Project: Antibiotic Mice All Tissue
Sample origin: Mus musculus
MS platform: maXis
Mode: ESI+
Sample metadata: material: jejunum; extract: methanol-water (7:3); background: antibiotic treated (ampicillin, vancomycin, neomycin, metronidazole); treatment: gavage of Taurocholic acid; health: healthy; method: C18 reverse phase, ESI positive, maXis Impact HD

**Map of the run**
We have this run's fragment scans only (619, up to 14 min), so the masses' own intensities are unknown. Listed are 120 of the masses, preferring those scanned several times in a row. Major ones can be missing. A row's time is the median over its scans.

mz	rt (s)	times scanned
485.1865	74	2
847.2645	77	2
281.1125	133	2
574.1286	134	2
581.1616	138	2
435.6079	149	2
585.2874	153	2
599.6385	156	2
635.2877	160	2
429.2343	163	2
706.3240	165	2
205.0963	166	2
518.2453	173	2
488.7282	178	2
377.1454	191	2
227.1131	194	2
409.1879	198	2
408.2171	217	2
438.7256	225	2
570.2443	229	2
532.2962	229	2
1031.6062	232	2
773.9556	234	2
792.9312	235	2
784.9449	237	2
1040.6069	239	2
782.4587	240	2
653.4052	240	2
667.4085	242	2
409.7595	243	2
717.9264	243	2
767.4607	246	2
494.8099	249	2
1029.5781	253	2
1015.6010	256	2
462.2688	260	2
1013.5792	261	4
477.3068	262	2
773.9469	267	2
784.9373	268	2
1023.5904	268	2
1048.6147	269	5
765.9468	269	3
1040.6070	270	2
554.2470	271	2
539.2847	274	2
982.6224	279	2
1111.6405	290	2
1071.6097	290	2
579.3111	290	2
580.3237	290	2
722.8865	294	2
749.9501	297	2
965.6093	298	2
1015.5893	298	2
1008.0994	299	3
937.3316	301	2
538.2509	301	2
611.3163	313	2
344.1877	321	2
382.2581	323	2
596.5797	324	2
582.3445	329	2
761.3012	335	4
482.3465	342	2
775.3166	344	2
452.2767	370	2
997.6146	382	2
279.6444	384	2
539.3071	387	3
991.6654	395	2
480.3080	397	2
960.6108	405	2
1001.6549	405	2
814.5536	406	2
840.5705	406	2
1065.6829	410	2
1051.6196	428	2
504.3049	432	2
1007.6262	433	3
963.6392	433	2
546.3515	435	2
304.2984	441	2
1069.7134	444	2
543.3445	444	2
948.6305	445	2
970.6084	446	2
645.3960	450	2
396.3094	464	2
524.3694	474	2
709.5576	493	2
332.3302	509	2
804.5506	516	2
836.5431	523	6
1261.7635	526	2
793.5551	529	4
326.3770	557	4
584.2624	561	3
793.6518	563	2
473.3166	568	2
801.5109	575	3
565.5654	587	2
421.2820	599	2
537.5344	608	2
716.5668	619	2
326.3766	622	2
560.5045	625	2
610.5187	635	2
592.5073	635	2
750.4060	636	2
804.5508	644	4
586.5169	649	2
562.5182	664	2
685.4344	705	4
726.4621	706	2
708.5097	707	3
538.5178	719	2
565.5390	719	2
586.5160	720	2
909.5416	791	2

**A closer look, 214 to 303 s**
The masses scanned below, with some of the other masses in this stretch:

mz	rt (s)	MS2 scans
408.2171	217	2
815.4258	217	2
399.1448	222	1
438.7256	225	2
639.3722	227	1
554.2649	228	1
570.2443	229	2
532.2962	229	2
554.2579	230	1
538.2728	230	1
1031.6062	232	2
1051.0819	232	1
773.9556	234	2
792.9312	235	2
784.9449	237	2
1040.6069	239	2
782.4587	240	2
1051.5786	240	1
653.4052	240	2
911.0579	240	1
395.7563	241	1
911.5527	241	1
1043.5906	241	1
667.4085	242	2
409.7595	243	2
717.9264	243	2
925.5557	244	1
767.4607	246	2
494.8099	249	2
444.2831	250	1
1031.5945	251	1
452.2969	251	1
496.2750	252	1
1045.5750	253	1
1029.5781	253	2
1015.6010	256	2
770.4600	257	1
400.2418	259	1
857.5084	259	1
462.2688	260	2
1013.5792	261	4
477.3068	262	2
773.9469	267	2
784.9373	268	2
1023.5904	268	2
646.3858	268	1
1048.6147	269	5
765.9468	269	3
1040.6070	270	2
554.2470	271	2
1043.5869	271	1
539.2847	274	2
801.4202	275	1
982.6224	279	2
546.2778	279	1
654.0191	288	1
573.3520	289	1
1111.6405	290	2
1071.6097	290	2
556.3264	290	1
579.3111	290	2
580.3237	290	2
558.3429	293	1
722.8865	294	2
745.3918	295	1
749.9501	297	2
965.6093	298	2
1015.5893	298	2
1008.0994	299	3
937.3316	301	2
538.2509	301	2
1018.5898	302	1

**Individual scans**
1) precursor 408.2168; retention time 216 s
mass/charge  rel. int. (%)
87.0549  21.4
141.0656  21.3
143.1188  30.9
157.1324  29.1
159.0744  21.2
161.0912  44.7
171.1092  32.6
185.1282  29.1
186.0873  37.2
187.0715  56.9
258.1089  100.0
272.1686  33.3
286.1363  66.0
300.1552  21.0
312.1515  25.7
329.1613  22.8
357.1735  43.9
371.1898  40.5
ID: By mass alone: 161.0912 C6H13N2O3+, 143.1188 C7H15N2O+, 141.0656 C6H9N2O2+, 87.0549 C3H7N2O+.

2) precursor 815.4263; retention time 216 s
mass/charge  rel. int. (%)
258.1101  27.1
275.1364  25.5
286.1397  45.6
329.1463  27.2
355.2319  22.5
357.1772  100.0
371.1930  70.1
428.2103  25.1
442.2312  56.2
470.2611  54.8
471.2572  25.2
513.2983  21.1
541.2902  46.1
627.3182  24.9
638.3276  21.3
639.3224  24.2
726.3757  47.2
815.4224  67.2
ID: Tentative composition C34H59N10O13+.
Fragment ions:
- 815.4224 = precursor
- 726.3757 = C31H52N9O11+ loss of C3H7NO2
- 258.1101 = C11H12N7O+

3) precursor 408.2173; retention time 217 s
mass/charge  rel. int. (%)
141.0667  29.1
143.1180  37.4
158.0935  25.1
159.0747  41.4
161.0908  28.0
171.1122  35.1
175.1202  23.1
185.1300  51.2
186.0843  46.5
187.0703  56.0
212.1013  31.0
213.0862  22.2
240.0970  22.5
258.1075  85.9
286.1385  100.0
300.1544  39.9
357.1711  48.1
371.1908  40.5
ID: By mass alone: 143.1180 C7H15N2O+.

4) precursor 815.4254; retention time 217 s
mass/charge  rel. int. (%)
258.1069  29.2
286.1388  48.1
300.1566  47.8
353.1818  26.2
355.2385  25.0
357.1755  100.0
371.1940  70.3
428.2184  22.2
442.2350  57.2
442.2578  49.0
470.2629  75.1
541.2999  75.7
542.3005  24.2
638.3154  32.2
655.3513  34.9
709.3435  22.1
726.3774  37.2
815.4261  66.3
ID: Tentative composition C34H59N10O13+.
Fragment ions:
- 815.4261 = precursor
- 726.3774 = C31H52N9O11+ loss of C3H7NO2
- 709.3435 = C32H49N6O12+ loss of C2H10N4O
- 355.2385 = C22H31N2O2+
- 286.1388 = C12H20N3O5+

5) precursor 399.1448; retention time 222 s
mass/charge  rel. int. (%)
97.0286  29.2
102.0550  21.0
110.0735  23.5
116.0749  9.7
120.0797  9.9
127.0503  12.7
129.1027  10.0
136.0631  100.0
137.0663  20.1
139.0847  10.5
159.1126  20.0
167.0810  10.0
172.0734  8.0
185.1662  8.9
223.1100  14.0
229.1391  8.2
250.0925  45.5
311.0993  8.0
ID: Ion formula C15H23N6O5S+; adduct and structure open. Likely class: 5'-deoxyribonucleosides.
Fragment ions:
- 250.0925 = C10H12N5O3+ loss of C5H11NO2S
- 167.0810 = C8H11N2O2+
- 159.1126 = C7H15N2O2+
- 139.0847 = C5H9N5+•
- 136.0631 = C7H8N2O+•
- 129.1027 = C6H13N2O+
- 127.0503 = C5H7N2O2+
- 102.0550 = C4H8NO2+
- 97.0286 = C5H5O2+

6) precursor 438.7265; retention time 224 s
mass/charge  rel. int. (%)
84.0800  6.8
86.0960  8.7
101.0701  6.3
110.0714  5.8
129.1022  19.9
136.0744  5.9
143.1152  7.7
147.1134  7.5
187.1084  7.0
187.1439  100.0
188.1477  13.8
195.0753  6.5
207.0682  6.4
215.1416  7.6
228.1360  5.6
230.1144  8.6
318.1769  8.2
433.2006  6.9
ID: By mass alone: 101.0701 C4H9N2O+, 86.0960 C5H12N+, 84.0800 C5H10N+.

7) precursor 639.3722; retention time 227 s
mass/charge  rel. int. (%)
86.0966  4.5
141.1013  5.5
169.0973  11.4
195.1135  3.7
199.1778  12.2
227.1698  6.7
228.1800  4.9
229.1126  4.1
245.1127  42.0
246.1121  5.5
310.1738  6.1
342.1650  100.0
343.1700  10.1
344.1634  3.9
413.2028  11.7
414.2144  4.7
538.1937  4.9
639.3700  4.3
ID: C30H51N6O9+; most likely C30H50N6O9 as [M+H]+. No structure assigned.
Fragment ions:
- 639.3700 = precursor
- 413.2028 = C18H29N4O7+
- 342.1650 = C15H24N3O6+
- 246.1121 = C14H16NO3+
- 245.1127 = C10H17N2O5+
- 169.0973 = C8H13N2O2+
- 86.0966 = C5H12N+

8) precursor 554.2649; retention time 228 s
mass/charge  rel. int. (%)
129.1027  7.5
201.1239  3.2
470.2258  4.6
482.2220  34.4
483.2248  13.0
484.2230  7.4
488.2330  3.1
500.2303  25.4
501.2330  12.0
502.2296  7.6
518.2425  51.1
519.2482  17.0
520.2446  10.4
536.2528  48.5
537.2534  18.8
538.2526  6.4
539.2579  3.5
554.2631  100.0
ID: Level 4: C26H32FN9O4 | [M+H]+.
Fragment ions:
- 554.2631 = precursor
- 536.2528 = C26H31FN9O3+ loss of H2O
- 518.2425 = C26H29FN9O2+ loss of 2 H2O
- 500.2303 = C26H27FN9O+ loss of 3 H2O
- 488.2330 = C25H27FN9O+
- 470.2258 = C21H28N9O4+ loss of C5H5F
- 201.1239 = C9H17N2O3+
- 129.1027 = C6H13N2O+

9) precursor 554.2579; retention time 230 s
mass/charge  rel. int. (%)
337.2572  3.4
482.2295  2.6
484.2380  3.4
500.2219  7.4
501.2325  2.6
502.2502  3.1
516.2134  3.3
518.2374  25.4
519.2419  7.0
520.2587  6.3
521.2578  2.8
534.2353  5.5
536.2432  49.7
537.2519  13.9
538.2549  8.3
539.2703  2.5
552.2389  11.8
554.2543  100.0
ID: Losses from the precursor: 2 H2O to 518.2374. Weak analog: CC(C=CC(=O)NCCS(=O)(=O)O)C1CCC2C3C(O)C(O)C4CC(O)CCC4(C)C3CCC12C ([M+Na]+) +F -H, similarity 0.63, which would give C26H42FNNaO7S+.

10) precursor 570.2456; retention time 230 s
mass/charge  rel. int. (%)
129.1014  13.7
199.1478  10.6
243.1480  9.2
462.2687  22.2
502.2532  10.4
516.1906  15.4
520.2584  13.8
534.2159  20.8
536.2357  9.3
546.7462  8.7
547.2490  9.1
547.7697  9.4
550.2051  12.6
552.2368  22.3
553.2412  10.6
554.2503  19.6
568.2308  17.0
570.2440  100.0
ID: Losses from the precursor: H2O to 552.2368.

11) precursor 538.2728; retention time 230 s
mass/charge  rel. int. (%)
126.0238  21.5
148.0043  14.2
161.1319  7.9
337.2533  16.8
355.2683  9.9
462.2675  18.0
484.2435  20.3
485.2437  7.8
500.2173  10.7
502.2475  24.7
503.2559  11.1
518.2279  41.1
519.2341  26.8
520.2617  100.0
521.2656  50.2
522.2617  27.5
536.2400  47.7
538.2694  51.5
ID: Losses from the precursor: H2O to 520.2617, 3 H2O to 484.2435. By mass alone: 161.1319 C12H17+.

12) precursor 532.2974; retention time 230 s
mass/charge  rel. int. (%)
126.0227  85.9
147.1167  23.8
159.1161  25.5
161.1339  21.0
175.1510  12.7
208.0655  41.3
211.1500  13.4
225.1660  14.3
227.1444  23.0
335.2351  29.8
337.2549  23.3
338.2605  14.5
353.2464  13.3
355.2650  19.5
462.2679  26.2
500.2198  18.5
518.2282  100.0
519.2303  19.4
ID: By mass alone: 159.1161 C12H15+, 147.1167 C11H15+.

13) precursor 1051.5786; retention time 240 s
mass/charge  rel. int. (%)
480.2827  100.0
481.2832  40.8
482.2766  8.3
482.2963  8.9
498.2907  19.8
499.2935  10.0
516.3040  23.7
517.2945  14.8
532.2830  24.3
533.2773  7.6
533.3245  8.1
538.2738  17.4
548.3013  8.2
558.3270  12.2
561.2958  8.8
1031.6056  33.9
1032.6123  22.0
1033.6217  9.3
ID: Tentative composition C54H89N2O14P2+. This spectrum alone may not be enough to confirm it.
Fragment ions:
- 482.2766 = C25H40NO8+

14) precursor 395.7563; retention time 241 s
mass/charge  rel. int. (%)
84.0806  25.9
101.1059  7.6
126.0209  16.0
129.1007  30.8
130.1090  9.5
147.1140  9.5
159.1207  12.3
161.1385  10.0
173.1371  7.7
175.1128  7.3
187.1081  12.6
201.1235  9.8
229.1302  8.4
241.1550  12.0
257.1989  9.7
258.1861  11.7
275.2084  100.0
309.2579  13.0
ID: By mass alone: 84.0806 C5H10N+.

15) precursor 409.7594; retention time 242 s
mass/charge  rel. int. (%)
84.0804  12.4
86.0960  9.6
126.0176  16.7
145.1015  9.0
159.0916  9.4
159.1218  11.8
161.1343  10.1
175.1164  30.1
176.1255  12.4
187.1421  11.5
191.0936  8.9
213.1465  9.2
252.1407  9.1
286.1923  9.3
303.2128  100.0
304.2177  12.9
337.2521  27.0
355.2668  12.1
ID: By mass alone: 159.0916 C10H11N2+, 145.1015 C11H13+, 86.0960 C5H12N+, 84.0804 C5H10N+.

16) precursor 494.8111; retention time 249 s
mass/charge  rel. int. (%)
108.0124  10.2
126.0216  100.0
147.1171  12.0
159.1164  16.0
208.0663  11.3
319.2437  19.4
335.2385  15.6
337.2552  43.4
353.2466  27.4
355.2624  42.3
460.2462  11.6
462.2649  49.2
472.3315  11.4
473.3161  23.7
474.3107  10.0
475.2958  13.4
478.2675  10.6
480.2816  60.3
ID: By mass alone: 159.1164 C12H15+, 147.1171 C11H15+.

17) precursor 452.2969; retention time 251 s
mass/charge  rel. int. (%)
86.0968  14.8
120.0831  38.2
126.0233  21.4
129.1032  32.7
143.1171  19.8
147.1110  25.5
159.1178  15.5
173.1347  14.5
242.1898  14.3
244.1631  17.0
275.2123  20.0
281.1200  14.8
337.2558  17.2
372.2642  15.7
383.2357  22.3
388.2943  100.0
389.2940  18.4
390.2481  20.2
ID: By mass alone: 86.0968 C5H12N+.

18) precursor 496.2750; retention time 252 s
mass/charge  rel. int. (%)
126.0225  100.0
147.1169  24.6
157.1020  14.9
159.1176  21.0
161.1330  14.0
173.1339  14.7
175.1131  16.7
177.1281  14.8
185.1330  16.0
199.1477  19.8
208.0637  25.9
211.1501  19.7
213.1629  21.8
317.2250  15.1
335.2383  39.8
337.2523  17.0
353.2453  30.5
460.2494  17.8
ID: Ion formula C26H42NO6S+; adduct and structure open.
Fragment ions:
- 460.2494 = C26H38NO4S+ loss of 2 H2O
- 337.2523 = C24H33O+
- 335.2383 = C24H31O+
- 317.2250 = C24H29+
- 213.1629 = C16H21+
- 208.0637 = C7H14NO4S+
- 199.1477 = C15H19+
- 185.1330 = C14H17+
- 177.1281 = C12H17O+
- 161.1330 = C12H17+
- 159.1176 = C12H15+
- 157.1020 = C12H13+
- 147.1169 = C11H15+
- 126.0225 = C2H8NO3S+

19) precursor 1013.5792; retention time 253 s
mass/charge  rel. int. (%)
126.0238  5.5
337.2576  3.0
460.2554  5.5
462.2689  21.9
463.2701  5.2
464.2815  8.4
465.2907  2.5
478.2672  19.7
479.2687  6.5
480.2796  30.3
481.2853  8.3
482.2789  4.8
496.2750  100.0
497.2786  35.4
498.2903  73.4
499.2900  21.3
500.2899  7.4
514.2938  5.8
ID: Tentative composition C52H89N2O13S2+. This ion alone may not settle the call.
Fragment ions:
- 514.2938 = C33H40NO4+
- 500.2899 = C22H46NO9S+
- 482.2789 = C22H44NO8S+

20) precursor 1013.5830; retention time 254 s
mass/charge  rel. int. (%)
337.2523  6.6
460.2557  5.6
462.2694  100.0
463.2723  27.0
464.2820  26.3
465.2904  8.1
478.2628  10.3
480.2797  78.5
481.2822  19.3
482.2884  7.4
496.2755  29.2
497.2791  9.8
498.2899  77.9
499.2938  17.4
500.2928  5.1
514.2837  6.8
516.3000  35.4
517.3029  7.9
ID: Tentative composition C52H89N2O13S2+. This ion alone may not settle the call.

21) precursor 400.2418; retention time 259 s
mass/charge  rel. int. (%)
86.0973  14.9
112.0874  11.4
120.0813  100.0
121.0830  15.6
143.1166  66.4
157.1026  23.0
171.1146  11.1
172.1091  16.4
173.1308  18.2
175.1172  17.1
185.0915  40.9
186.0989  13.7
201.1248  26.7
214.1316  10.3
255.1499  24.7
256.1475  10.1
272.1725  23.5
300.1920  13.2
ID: By mass alone: 120.0813 C8H10N+, 86.0973 C5H12N+.

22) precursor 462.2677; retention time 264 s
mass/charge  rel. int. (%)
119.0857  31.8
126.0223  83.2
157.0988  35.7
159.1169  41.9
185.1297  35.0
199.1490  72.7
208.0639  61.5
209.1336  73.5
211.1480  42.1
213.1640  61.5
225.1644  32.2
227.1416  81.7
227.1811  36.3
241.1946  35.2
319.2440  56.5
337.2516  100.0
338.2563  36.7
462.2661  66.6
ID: Tentative composition C26H40NO4S+.
Fragment ions:
- 462.2661 = precursor
- 337.2516 = C24H33O+ loss of C2H7NO3S
- 319.2440 = C21H35S+ loss of C5H5NO4
- 241.1946 = C18H25+
- 225.1644 = C17H21+
- 213.1640 = C16H21+
- 211.1480 = C16H19+
- 209.1336 = C16H17+
- 208.0639 = C7H14NO4S+
- 199.1490 = C15H19+
- 159.1169 = C12H15+
- 126.0223 = C2H8NO3S+
- 119.0857 = C9H11+

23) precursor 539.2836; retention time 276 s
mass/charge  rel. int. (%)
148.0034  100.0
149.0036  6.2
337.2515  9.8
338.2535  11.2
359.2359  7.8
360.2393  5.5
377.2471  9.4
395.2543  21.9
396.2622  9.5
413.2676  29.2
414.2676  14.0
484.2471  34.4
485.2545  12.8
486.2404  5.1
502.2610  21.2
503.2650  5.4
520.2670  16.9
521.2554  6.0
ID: Tentative composition C26H45NNaO7S+. What was isolated is the M+1 isotope of that ion.

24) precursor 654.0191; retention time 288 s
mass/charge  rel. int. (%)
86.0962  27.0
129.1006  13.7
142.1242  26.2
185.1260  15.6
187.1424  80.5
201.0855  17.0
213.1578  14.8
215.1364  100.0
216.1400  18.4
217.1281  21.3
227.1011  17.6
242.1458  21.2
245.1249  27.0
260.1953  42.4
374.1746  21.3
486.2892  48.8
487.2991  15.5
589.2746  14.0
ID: By mass alone: 86.0962 C5H12N+.

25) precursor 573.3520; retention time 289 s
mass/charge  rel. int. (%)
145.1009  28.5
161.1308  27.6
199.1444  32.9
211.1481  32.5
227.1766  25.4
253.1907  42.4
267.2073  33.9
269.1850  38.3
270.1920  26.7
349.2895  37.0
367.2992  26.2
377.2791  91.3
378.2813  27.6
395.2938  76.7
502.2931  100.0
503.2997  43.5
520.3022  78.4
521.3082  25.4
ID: C29H53N2O7S+; most likely C29H49NO7S as [M+NH4]+. No structure assigned.
Fragment ions:
- 502.2931 = C26H46O7S+•
- 377.2791 = C22H37N2O3+ loss of C7H16O4S
- 367.2992 = C26H39O+
- 269.1850 = C14H25N2O3+
- 267.2073 = C15H27N2O2+
- 253.1907 = C14H25N2O2+
- 227.1766 = C12H23N2O2+
- 211.1481 = C16H19+
- 199.1444 = C10H19N2O2+
- 145.1009 = C11H13+

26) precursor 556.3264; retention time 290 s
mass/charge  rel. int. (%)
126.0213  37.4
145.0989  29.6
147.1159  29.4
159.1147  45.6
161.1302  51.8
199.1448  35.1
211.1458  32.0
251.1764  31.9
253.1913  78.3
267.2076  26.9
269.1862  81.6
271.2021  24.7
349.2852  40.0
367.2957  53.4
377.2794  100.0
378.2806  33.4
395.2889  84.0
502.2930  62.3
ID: Elutes with scan 25, and together they fit one molecule, C29H49NO7S, as [M+NH4]+ there and [M+H]+ here. That would make the ion C29H50NO7S+.

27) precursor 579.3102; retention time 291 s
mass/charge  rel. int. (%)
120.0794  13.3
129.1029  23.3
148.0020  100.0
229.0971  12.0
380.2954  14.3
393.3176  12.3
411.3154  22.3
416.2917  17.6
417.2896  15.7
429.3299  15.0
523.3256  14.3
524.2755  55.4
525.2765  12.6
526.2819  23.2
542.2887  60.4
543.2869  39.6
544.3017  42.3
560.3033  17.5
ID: By mass alone: 129.1029 C6H13N2O+.

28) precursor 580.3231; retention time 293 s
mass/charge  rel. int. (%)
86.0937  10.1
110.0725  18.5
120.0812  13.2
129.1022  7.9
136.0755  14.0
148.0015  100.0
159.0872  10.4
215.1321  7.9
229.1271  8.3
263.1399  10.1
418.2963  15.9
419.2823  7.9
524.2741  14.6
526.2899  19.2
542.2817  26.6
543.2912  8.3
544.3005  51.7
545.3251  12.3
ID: Ion formula C29H51NNaO7S+; adduct and structure open. A better scan would help confirm this.

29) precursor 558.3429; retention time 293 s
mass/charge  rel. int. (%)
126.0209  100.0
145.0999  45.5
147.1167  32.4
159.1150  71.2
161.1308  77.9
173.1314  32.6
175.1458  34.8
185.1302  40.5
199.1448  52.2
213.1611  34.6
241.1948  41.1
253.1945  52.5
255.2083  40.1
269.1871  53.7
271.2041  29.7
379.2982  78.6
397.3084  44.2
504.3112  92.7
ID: Ion formula C29H52NO7S+; adduct and structure open. A better scan would help confirm this.

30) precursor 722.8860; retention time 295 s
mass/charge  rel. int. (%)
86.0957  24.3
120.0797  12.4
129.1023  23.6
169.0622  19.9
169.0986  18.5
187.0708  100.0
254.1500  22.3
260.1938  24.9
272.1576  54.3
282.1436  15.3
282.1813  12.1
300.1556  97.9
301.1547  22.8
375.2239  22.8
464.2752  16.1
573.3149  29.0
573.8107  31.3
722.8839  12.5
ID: By mass alone: 129.1023 C6H13N2O+, 86.0957 C5H12N+.

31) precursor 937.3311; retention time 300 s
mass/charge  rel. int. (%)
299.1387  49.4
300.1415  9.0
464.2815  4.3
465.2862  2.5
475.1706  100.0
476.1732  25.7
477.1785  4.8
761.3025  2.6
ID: Tentatively Bilirubin diglucuronide, C=CC1=C(C)C(=Cc2[nH]c(Cc3[nH]c(C=C4NC(=O)C(C)=C4C=C)c(C)c3CCC(=O)OC3OC(C(=O)O)C(O)C(O)C3O)c(CCC(=O)OC3OC(C(=O)O)C(O)C(O)C3O)c2C)NC1=O or a related isomer (C45H52N4O18, [M+H]+).
Possible structures for C45H52N4O18 [M+H]+ (probability):
- 0.30 Bilirubin diglucuronide, C=CC1=C(C)C(=Cc2[nH]c(Cc3[nH]c(C=C4NC(=O)C(C)=C4C=C)c(C)c3CCC(=O)OC3OC(C(=O)O)C(O)C(O)C3O)c(CCC(=O)OC3OC(C(=O)O)C(O)C(O)C3O)c2C)NC1=O
- 0.04 C=CC1=C(C)C(OC(=O)C2OC(O)C(O)C(O)C2O)=NC1=Cc1[nH]c(Cc2[nH]c(C=C3N=C(OC(=O)C4OC(O)C(O)C(O)C4O)C(C=C)=C3C)c(C)c2CCC(=O)O)c(CCC(=O)O)c1C
- 0.66 other
Fragment ions:
- 464.2815 = C29H38NO4+
- 299.1387 = C17H19N2O3+

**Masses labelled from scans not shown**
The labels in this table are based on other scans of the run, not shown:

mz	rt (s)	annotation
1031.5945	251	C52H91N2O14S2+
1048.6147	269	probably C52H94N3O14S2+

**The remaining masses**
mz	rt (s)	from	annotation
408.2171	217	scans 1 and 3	unknown
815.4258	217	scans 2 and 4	tentatively C34H59N10O13+
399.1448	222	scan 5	C15H23N6O5S+
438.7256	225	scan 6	unknown
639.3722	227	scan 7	probably C30H50N6O9 [M+H]+
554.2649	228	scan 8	probably C26H32FN9O4 [M+H]+
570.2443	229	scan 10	unknown
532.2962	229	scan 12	unknown
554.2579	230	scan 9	unknown
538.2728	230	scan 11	unknown
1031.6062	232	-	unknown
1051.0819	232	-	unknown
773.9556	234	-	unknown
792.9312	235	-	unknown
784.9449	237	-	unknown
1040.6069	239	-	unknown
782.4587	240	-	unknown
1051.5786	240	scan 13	tentatively C54H89N2O14P2+
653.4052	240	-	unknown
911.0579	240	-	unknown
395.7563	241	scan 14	unknown
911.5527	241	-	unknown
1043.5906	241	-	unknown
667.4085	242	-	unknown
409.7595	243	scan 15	unknown
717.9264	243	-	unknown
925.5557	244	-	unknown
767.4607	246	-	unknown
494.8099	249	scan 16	unknown
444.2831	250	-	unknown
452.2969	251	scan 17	unknown
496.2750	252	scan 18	C26H42NO6S+
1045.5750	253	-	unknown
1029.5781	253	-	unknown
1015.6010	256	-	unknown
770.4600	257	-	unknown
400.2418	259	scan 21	unknown
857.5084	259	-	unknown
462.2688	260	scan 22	tentatively C26H40NO4S+
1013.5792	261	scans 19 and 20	tentatively C52H89N2O13S2+
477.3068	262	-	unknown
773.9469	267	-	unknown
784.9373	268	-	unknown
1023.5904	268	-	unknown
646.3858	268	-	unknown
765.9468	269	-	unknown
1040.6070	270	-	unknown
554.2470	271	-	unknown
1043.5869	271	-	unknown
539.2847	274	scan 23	perhaps an isotope peak of C26H45NNaO7S+
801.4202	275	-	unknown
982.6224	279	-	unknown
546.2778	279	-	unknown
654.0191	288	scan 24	unknown
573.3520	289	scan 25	probably C29H49NO7S [M+NH4]+
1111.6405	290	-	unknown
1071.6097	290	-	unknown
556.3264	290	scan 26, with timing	probably [M+H]+ of the molecule that gives 573.3520 (C29H49NO7S)
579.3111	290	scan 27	unknown
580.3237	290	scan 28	probably C29H51NNaO7S+
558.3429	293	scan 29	probably C29H52NO7S+
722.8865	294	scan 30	unknown
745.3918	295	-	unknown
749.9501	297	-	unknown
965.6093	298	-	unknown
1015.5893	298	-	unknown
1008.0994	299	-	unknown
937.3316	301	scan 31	tentatively Bilirubin diglucuronide or an isomer, C45H52N4O18 [M+H]+
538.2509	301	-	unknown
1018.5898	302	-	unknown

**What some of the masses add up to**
- At 289 s, 2 masses probably come from one molecule, C29H49NO7S: 573.3520 [M+NH4]+ and 556.3264 [M+H]+.